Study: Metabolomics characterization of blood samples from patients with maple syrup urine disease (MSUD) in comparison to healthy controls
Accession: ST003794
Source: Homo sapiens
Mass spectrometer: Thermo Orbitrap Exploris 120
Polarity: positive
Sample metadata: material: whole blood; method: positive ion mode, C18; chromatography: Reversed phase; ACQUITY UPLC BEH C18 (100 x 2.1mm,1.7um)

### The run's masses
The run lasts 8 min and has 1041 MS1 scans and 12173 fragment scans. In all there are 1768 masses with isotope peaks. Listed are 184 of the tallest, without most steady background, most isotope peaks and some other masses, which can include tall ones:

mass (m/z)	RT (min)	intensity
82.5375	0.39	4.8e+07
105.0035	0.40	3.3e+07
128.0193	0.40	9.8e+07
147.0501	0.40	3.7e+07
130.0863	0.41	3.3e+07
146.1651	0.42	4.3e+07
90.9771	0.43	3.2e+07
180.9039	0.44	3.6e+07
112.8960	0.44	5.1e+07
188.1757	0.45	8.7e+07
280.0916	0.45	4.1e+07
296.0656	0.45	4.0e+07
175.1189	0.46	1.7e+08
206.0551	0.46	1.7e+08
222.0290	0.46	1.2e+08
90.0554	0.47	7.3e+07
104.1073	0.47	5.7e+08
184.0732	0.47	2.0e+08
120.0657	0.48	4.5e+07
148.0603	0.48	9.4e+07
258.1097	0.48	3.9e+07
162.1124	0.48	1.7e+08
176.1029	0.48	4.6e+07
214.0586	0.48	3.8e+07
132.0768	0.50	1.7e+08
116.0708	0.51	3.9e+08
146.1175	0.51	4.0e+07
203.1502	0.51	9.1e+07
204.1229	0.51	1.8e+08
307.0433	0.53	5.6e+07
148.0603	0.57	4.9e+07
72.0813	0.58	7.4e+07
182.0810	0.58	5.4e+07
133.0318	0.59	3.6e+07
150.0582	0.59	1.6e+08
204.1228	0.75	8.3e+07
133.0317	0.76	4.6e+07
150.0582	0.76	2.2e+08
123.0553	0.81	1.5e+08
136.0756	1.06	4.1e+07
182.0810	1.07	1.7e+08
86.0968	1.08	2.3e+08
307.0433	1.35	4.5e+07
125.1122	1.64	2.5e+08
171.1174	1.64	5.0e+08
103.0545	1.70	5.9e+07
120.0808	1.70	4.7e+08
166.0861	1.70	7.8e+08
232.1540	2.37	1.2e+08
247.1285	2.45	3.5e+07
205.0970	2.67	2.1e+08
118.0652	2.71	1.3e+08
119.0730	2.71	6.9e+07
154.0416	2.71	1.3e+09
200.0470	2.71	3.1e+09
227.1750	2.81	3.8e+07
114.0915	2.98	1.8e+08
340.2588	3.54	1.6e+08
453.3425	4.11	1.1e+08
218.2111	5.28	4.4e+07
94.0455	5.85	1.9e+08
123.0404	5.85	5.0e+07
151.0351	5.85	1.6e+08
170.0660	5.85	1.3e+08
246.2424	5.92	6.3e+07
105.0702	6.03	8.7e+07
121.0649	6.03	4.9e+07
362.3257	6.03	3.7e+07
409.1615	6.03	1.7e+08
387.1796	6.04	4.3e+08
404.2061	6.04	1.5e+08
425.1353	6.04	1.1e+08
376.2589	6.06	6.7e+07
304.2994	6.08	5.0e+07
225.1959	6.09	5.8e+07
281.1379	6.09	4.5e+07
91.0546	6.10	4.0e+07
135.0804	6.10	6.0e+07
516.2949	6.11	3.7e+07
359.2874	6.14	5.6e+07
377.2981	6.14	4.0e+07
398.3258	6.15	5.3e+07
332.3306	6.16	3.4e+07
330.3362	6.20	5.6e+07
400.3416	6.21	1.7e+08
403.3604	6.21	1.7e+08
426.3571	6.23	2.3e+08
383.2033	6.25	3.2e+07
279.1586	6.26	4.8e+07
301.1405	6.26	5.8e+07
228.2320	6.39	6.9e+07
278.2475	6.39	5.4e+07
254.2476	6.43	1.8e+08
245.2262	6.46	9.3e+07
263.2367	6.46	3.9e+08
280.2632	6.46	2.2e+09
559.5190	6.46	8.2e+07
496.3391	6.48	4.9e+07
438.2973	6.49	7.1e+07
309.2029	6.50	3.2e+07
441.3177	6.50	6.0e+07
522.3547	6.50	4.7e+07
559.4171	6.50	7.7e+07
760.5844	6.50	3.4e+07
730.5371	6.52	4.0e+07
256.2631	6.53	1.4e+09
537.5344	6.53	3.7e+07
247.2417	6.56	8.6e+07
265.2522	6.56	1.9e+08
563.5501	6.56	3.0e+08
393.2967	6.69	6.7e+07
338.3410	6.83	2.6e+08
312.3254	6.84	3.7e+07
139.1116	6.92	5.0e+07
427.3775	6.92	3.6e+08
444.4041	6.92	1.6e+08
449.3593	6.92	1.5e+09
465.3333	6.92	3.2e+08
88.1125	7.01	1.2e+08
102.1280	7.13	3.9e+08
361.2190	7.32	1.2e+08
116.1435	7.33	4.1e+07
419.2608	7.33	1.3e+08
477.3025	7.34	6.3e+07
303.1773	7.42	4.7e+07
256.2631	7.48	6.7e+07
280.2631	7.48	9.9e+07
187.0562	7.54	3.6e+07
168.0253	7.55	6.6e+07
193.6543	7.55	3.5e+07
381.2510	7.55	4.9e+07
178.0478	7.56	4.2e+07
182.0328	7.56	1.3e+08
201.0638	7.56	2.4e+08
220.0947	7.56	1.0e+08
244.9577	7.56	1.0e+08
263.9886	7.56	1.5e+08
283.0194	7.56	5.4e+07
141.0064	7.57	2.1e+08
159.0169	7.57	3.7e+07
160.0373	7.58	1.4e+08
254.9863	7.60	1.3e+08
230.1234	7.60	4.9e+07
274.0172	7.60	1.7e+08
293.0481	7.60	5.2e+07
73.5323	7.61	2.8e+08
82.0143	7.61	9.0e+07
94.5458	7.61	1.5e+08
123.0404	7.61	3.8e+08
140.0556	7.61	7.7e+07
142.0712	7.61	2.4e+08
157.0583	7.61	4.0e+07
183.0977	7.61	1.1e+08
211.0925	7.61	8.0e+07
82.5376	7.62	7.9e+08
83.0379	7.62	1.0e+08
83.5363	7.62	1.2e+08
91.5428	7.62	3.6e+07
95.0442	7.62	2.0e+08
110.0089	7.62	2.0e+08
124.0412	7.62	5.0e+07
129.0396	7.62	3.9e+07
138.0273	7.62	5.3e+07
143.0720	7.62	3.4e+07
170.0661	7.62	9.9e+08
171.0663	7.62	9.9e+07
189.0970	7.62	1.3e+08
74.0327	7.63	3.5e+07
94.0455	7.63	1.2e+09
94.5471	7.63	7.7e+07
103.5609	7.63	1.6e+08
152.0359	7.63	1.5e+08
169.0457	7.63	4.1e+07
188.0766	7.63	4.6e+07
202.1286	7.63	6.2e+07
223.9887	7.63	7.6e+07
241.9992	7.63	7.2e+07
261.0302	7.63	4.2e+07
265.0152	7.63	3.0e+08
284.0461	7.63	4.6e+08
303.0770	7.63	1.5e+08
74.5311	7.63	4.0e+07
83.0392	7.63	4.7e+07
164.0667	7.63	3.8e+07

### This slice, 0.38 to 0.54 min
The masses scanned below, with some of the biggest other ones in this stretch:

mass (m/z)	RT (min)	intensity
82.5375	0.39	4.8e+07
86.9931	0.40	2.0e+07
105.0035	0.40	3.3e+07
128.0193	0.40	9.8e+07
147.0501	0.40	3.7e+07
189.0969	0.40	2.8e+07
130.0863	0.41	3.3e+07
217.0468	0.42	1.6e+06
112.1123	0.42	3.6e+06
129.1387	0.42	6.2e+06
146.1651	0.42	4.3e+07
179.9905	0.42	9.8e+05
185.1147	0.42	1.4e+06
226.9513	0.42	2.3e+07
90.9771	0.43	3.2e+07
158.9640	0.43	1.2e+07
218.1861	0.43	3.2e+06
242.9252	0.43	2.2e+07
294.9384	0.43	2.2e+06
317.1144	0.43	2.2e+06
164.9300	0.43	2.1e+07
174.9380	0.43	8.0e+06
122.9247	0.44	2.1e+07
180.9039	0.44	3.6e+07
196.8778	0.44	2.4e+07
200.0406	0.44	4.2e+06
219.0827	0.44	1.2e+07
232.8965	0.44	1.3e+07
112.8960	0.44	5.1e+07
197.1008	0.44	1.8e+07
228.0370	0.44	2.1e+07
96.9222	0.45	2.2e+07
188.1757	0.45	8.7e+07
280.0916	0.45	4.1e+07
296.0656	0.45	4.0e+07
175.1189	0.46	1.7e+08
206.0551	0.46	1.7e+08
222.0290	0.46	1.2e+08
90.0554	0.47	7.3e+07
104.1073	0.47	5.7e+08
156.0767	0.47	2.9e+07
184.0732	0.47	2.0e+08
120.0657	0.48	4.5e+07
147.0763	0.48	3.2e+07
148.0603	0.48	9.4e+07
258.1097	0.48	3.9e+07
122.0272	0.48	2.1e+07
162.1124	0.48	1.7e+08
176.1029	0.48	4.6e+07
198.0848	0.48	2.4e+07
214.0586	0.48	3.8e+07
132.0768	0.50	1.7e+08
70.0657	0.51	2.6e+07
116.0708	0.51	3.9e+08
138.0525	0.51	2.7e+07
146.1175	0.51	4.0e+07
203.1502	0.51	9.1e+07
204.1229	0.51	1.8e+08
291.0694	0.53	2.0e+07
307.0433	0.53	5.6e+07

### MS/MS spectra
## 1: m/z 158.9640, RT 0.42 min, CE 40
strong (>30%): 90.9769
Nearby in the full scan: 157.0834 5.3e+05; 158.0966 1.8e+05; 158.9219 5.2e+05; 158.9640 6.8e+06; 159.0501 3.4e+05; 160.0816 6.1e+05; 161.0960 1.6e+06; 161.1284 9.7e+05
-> Likely salt cluster ion. Confidence 0.80.

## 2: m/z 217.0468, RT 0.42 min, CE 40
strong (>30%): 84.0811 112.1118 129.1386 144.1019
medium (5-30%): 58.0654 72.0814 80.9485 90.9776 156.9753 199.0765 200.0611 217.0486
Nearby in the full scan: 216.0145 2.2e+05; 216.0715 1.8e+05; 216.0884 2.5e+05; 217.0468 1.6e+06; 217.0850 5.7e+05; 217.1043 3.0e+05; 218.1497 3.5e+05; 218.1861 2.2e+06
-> Fragments with one fitting formula: 84.0811 C5H10N+, 58.0654 C3H8N+. Possible markers: 84.0811 (lysine or pipecolate immonium).

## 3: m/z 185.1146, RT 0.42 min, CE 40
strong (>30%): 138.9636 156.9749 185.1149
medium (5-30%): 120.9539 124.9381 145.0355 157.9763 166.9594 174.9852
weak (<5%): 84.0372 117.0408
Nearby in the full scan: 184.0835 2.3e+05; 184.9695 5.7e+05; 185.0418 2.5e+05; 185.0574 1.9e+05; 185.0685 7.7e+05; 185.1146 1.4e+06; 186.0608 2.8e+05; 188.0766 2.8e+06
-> Likely inorganic or metal-containing ion. Confidence 0.80. The spectrum may be mixed.

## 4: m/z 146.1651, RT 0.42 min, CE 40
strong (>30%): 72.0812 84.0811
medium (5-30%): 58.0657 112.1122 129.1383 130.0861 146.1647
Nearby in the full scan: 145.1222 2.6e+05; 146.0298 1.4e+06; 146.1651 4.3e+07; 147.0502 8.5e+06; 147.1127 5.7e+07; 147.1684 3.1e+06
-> Level 2: spermidine | C7H19N3 | [M+H]+ | NCCCCNCCCN.
Fragment ions:
146.1647 = C7H20N3+ (precursor)
129.1383 = C7H17N2+ loss of NH3
72.0812 = C4H10N+ loss of C3H10N2
58.0657 = C3H8N+ loss of C4H12N2

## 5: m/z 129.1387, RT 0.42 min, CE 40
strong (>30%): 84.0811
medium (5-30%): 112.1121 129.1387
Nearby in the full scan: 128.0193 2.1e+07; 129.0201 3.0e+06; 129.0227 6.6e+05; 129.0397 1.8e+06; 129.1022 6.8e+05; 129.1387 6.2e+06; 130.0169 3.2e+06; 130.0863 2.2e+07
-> Elutes with scan 4, and together they fit one molecule, C7H19N3, as [M+H]+ there and [M+H-NH3]+ here. So this ion is probably C7H17N2+.
Chance of each structure for C7H16N2 [M+H]+:
3-pyrrolidin-1-ylpropan-1-amine, NCCCN1CCCC1, p=0.21
not listed, p=0.79
Fragment ions:
129.1387 = C7H17N2+ (precursor)
112.1121 = C7H14N+ loss of NH3
84.0811 = C5H10N+ loss of C2H7N

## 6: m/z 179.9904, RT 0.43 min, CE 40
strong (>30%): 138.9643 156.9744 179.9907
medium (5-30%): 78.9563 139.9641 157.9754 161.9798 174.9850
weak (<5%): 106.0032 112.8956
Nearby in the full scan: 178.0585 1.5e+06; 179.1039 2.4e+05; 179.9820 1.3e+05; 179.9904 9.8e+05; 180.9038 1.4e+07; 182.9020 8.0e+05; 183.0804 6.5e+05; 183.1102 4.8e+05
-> Likely inorganic or metal-containing ion. Confidence 0.80.

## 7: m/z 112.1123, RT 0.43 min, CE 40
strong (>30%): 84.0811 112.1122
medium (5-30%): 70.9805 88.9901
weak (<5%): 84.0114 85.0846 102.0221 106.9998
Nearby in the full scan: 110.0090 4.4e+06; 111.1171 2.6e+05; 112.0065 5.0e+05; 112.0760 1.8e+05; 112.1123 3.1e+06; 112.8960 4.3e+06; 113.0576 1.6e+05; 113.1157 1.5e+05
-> Composition C7H14N+; not identified further. May be an in-source fragment. Confidence 1.00.
Fragment ions:
112.1122 = C7H14N+ (precursor)
84.0811 = C5H10N+ loss of C2H4

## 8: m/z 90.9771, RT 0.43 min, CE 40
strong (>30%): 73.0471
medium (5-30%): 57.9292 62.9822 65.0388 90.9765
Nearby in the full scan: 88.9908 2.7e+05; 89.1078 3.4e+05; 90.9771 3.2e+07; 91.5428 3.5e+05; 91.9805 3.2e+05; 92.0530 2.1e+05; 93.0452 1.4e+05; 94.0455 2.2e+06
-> Likely salt cluster ion. This scan alone may not settle the call. Confidence 0.93.

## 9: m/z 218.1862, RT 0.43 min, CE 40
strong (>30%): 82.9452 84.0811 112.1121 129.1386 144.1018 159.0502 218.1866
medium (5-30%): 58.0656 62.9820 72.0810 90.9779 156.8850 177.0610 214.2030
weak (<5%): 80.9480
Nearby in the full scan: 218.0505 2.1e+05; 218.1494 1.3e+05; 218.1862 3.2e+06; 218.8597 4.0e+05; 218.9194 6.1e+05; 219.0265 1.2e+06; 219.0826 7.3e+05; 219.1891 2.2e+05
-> C10H24N3O2+; most likely C10H23N3O2 as [M+H]+. No structure assigned. Confidence 0.73.
Chance of each structure for C10H23N3O2 [M+H]+:
Spermic acid 1, NCCCNCCCCNCCC(=O)O, p=0.38
3-hydroxypropionyl spermidine, NCCCNCCCCNC(=O)CCO, p=0.05
not listed, p=0.57
Fragment ions:
218.1866 = C10H24N3O2+ (precursor)
144.1018 = C7H14NO2+ loss of C3H10N2
129.1386 = C7H17N2+ loss of C3H7NO2
112.1121 = C7H14N+
84.0811 = C5H10N+
72.0810 = C4H10N+
58.0656 = C3H8N+

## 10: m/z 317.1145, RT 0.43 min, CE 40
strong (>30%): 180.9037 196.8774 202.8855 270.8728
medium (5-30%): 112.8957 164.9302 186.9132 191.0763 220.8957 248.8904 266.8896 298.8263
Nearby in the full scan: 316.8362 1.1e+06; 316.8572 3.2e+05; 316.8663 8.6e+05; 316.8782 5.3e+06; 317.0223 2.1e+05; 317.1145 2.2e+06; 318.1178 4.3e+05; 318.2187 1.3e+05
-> Composition C16H22KO4+; not identified further. Another ion of the same compound would help confirm this. Much of the strong signal is not assigned to this ion. The spectrum may be mixed.

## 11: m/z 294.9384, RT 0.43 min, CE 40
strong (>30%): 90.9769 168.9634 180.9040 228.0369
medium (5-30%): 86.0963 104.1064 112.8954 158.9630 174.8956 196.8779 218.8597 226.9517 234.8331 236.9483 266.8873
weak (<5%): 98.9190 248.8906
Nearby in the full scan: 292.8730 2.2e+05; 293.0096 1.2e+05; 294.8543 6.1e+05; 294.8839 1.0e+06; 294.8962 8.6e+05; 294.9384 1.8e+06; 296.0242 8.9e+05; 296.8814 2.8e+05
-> Likely salt cluster ion. Confidence 0.65. The spectrum may be mixed.

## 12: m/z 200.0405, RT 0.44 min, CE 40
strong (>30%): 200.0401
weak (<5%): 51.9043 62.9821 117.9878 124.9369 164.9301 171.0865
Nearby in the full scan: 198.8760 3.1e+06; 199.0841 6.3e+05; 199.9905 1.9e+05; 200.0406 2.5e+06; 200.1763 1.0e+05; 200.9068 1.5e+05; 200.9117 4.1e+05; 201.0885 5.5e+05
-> Likely inorganic or metal-containing ion. Confidence 0.80.

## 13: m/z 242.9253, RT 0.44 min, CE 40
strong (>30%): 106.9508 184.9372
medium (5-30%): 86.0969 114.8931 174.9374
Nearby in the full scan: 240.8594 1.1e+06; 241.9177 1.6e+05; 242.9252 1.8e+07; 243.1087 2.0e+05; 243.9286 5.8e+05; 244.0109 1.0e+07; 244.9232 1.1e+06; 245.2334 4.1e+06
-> Likely inorganic or metal-containing ion. Confidence 0.80.

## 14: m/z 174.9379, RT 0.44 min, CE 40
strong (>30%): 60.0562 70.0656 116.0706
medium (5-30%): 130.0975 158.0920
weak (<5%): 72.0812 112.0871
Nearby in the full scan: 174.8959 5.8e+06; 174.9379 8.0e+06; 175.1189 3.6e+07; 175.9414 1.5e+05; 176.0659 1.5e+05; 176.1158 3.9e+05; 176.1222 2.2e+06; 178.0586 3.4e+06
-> No confident match or formula. The spectrum may be mixed.

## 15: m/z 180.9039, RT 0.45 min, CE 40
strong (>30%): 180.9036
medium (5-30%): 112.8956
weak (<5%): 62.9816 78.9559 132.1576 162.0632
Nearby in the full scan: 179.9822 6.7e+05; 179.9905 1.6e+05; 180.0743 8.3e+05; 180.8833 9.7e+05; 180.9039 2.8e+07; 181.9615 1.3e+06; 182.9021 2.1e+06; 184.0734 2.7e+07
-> Likely inorganic or metal-containing ion. Confidence 0.80.

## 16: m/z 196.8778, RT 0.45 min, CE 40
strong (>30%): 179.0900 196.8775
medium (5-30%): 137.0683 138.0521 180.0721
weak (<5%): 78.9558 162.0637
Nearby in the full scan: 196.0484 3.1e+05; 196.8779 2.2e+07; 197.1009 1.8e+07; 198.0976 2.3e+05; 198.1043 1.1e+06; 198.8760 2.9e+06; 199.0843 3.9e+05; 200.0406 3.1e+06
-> Likely inorganic or metal-containing ion. This scan alone may not settle the call. Confidence 0.78.

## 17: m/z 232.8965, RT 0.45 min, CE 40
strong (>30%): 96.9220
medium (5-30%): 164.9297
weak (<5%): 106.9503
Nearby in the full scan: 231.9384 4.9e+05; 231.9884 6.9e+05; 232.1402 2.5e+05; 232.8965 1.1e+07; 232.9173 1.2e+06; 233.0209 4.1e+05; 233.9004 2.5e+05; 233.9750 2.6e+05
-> Likely inorganic or metal-containing ion. Confidence 0.80.

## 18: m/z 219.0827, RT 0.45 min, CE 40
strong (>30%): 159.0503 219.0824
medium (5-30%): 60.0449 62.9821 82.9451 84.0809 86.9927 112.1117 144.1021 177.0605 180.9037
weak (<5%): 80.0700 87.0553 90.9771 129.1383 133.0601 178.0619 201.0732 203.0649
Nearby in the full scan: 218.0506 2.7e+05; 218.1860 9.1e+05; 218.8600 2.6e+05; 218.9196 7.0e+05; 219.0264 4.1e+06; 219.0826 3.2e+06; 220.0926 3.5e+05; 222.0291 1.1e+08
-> No annotation. The spectrum may be mixed.

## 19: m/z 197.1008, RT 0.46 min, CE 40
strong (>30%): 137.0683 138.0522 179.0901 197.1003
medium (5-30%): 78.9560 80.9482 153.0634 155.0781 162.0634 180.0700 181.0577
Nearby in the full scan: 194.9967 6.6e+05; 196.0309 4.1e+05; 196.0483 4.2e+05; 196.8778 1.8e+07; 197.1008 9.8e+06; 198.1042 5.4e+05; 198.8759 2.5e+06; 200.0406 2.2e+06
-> Arginine, C6H14N4O2, [M+Na]+, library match (level 2). SMILES N=C(N)NCCCC(N)C(=O)O Isomers are not excluded.
Fragment ions:
197.1003 = C6H14N4NaO2+ (precursor)
179.0901 = C6H12N4NaO+ loss of H2O
138.0522 = C5H9NNaO2+ loss of CH5N3
137.0683 = C5H10N2NaO+ loss of CH4N2O

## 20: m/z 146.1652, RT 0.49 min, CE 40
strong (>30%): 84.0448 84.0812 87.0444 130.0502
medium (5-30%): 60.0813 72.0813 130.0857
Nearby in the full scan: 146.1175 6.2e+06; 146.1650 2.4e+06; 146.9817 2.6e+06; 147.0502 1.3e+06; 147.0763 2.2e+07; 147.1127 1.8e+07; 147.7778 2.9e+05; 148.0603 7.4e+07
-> Composition C7H20N3+; not identified further. Much of the strong signal is not assigned to this ion. The spectrum may be mixed.

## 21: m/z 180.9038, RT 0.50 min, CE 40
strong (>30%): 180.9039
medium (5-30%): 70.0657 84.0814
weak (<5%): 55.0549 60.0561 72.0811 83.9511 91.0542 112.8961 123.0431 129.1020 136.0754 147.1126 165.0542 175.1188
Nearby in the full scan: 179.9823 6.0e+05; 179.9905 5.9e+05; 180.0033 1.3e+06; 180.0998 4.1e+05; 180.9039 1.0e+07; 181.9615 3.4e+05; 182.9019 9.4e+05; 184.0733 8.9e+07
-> Likely inorganic or metal-containing ion. This scan alone may not settle the call. Confidence 0.78.

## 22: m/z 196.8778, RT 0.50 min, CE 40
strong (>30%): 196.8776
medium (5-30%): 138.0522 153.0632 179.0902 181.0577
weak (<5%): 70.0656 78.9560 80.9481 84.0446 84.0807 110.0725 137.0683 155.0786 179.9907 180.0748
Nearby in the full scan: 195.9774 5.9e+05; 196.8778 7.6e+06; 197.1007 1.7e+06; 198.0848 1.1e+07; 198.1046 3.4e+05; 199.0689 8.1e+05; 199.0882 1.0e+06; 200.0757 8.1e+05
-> Likely inorganic or metal-containing ion. This scan alone may not settle the call. Confidence 0.78.

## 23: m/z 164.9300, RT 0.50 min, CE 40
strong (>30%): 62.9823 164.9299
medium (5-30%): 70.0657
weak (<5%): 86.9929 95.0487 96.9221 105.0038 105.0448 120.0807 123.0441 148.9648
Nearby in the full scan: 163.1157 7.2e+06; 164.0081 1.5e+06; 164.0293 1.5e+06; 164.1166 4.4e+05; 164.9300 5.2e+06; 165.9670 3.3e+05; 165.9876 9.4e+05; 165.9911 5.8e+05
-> Not annotated.

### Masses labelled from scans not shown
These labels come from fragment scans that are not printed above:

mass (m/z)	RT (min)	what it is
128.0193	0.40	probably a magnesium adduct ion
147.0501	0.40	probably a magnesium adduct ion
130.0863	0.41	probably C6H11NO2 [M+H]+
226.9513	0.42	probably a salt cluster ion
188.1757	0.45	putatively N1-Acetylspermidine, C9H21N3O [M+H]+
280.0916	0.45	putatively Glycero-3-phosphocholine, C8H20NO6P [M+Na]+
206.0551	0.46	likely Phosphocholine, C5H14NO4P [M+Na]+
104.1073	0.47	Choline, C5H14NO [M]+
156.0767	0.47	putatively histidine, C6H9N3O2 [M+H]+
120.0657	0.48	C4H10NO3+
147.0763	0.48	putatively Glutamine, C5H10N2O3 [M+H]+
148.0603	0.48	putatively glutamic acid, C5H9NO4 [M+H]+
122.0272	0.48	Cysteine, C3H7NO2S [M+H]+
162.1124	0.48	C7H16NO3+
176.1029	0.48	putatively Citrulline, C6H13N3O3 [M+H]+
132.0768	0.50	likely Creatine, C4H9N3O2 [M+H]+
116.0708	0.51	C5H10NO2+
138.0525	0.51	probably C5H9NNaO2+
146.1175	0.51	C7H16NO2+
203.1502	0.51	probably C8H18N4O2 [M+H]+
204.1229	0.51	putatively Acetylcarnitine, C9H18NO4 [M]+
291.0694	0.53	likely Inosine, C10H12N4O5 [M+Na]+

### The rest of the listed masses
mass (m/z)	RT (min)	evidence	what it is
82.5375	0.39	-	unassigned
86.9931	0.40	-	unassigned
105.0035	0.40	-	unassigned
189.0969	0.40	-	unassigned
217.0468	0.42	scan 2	unassigned
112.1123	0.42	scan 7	C7H14N+
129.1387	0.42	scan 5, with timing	probably [M+H-NH3]+ of the molecule that gives 146.1651 (putatively spermidine)
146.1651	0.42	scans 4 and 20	putatively spermidine, C7H19N3 [M+H]+
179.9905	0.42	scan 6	probably an inorganic or metal-containing ion
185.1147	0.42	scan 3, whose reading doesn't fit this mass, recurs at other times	unassigned (perhaps background, or a peak's tail)
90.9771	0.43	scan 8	probably a salt cluster ion
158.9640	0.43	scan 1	probably a salt cluster ion
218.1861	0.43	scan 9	probably C10H23N3O2 [M+H]+
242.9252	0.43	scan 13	probably an inorganic or metal-containing ion
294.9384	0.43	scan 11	probably a salt cluster ion
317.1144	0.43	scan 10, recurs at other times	probably C16H22KO4+ (the spectrum may be mixed) (perhaps background, or a peak's tail)
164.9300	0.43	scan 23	unassigned
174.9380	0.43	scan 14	unassigned
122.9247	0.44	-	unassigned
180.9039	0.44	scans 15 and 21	probably an inorganic or metal-containing ion
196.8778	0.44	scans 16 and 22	probably an inorganic or metal-containing ion
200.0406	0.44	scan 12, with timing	probably [M+2Na-H]+ of the molecule that gives 156.0767 (putatively histidine)
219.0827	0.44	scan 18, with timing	probably [M+2Na-H]+ of the molecule that gives 197.1008 (putatively Arginine)
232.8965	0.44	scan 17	probably an inorganic or metal-containing ion
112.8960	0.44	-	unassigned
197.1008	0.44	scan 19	putatively Arginine, C6H14N4O2 [M+Na]+
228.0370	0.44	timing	probably [M+2Na-H]+ of the molecule that gives 206.0551 (likely Phosphocholine)
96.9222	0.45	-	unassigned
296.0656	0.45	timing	probably [M+K]+ of the molecule that gives 280.0916 (putatively Glycero-3-phosphocholine)
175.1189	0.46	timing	probably [M+H]+ of the molecule that gives 197.1008 (putatively Arginine)
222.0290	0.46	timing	probably [M+K]+ of the molecule that gives 206.0551 (likely Phosphocholine)
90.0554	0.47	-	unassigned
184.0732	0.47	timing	probably [M+H]+ of the molecule that gives 206.0551 (likely Phosphocholine)
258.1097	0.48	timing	probably [M+H]+ of the molecule that gives 280.0916 (putatively Glycero-3-phosphocholine)
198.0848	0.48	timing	probably [M+Na]+ of the molecule that gives 176.1029 (putatively Citrulline)
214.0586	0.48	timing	probably [M+K]+ of the molecule that gives 176.1029 (putatively Citrulline)
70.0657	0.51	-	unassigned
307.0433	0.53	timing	probably [M+K]+ of the molecule that gives 291.0694 (likely Inosine)

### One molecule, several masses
- At 0.42 min, 2 masses probably come from one molecule, putatively spermidine (C7H19N3): 146.1651 [M+H]+ and 129.1387 [M+H-NH3]+.
- At 0.44 min, 3 masses probably come from one molecule, putatively Arginine (C6H14N4O2): 197.1008 [M+Na]+, 175.1189 [M+H]+ and 219.0827 [M+2Na-H]+.
- At 0.45 min, 3 masses probably come from one molecule, putatively Glycero-3-phosphocholine (C8H20NO6P): 280.0916 [M+Na]+, 258.1097 [M+H]+ and 296.0656 [M+K]+.
- At 0.46 min, 4 masses probably come from one molecule, likely Phosphocholine (C5H14NO4P): 206.0551 [M+Na]+, 184.0732 [M+H]+, 222.0290 [M+K]+ and 228.0370 [M+2Na-H]+.
- At 0.47 min, 2 masses probably come from one molecule, putatively histidine (C6H9N3O2): 156.0767 [M+H]+ and 200.0406 [M+2Na-H]+.
- At 0.48 min, 3 masses probably come from one molecule, putatively Citrulline (C6H13N3O3): 176.1029 [M+H]+, 198.0848 [M+Na]+ and 214.0586 [M+K]+.
- At 0.53 min, 2 masses probably come from one molecule, likely Inosine (C10H12N4O5): 291.0694 [M+Na]+ and 307.0433 [M+K]+.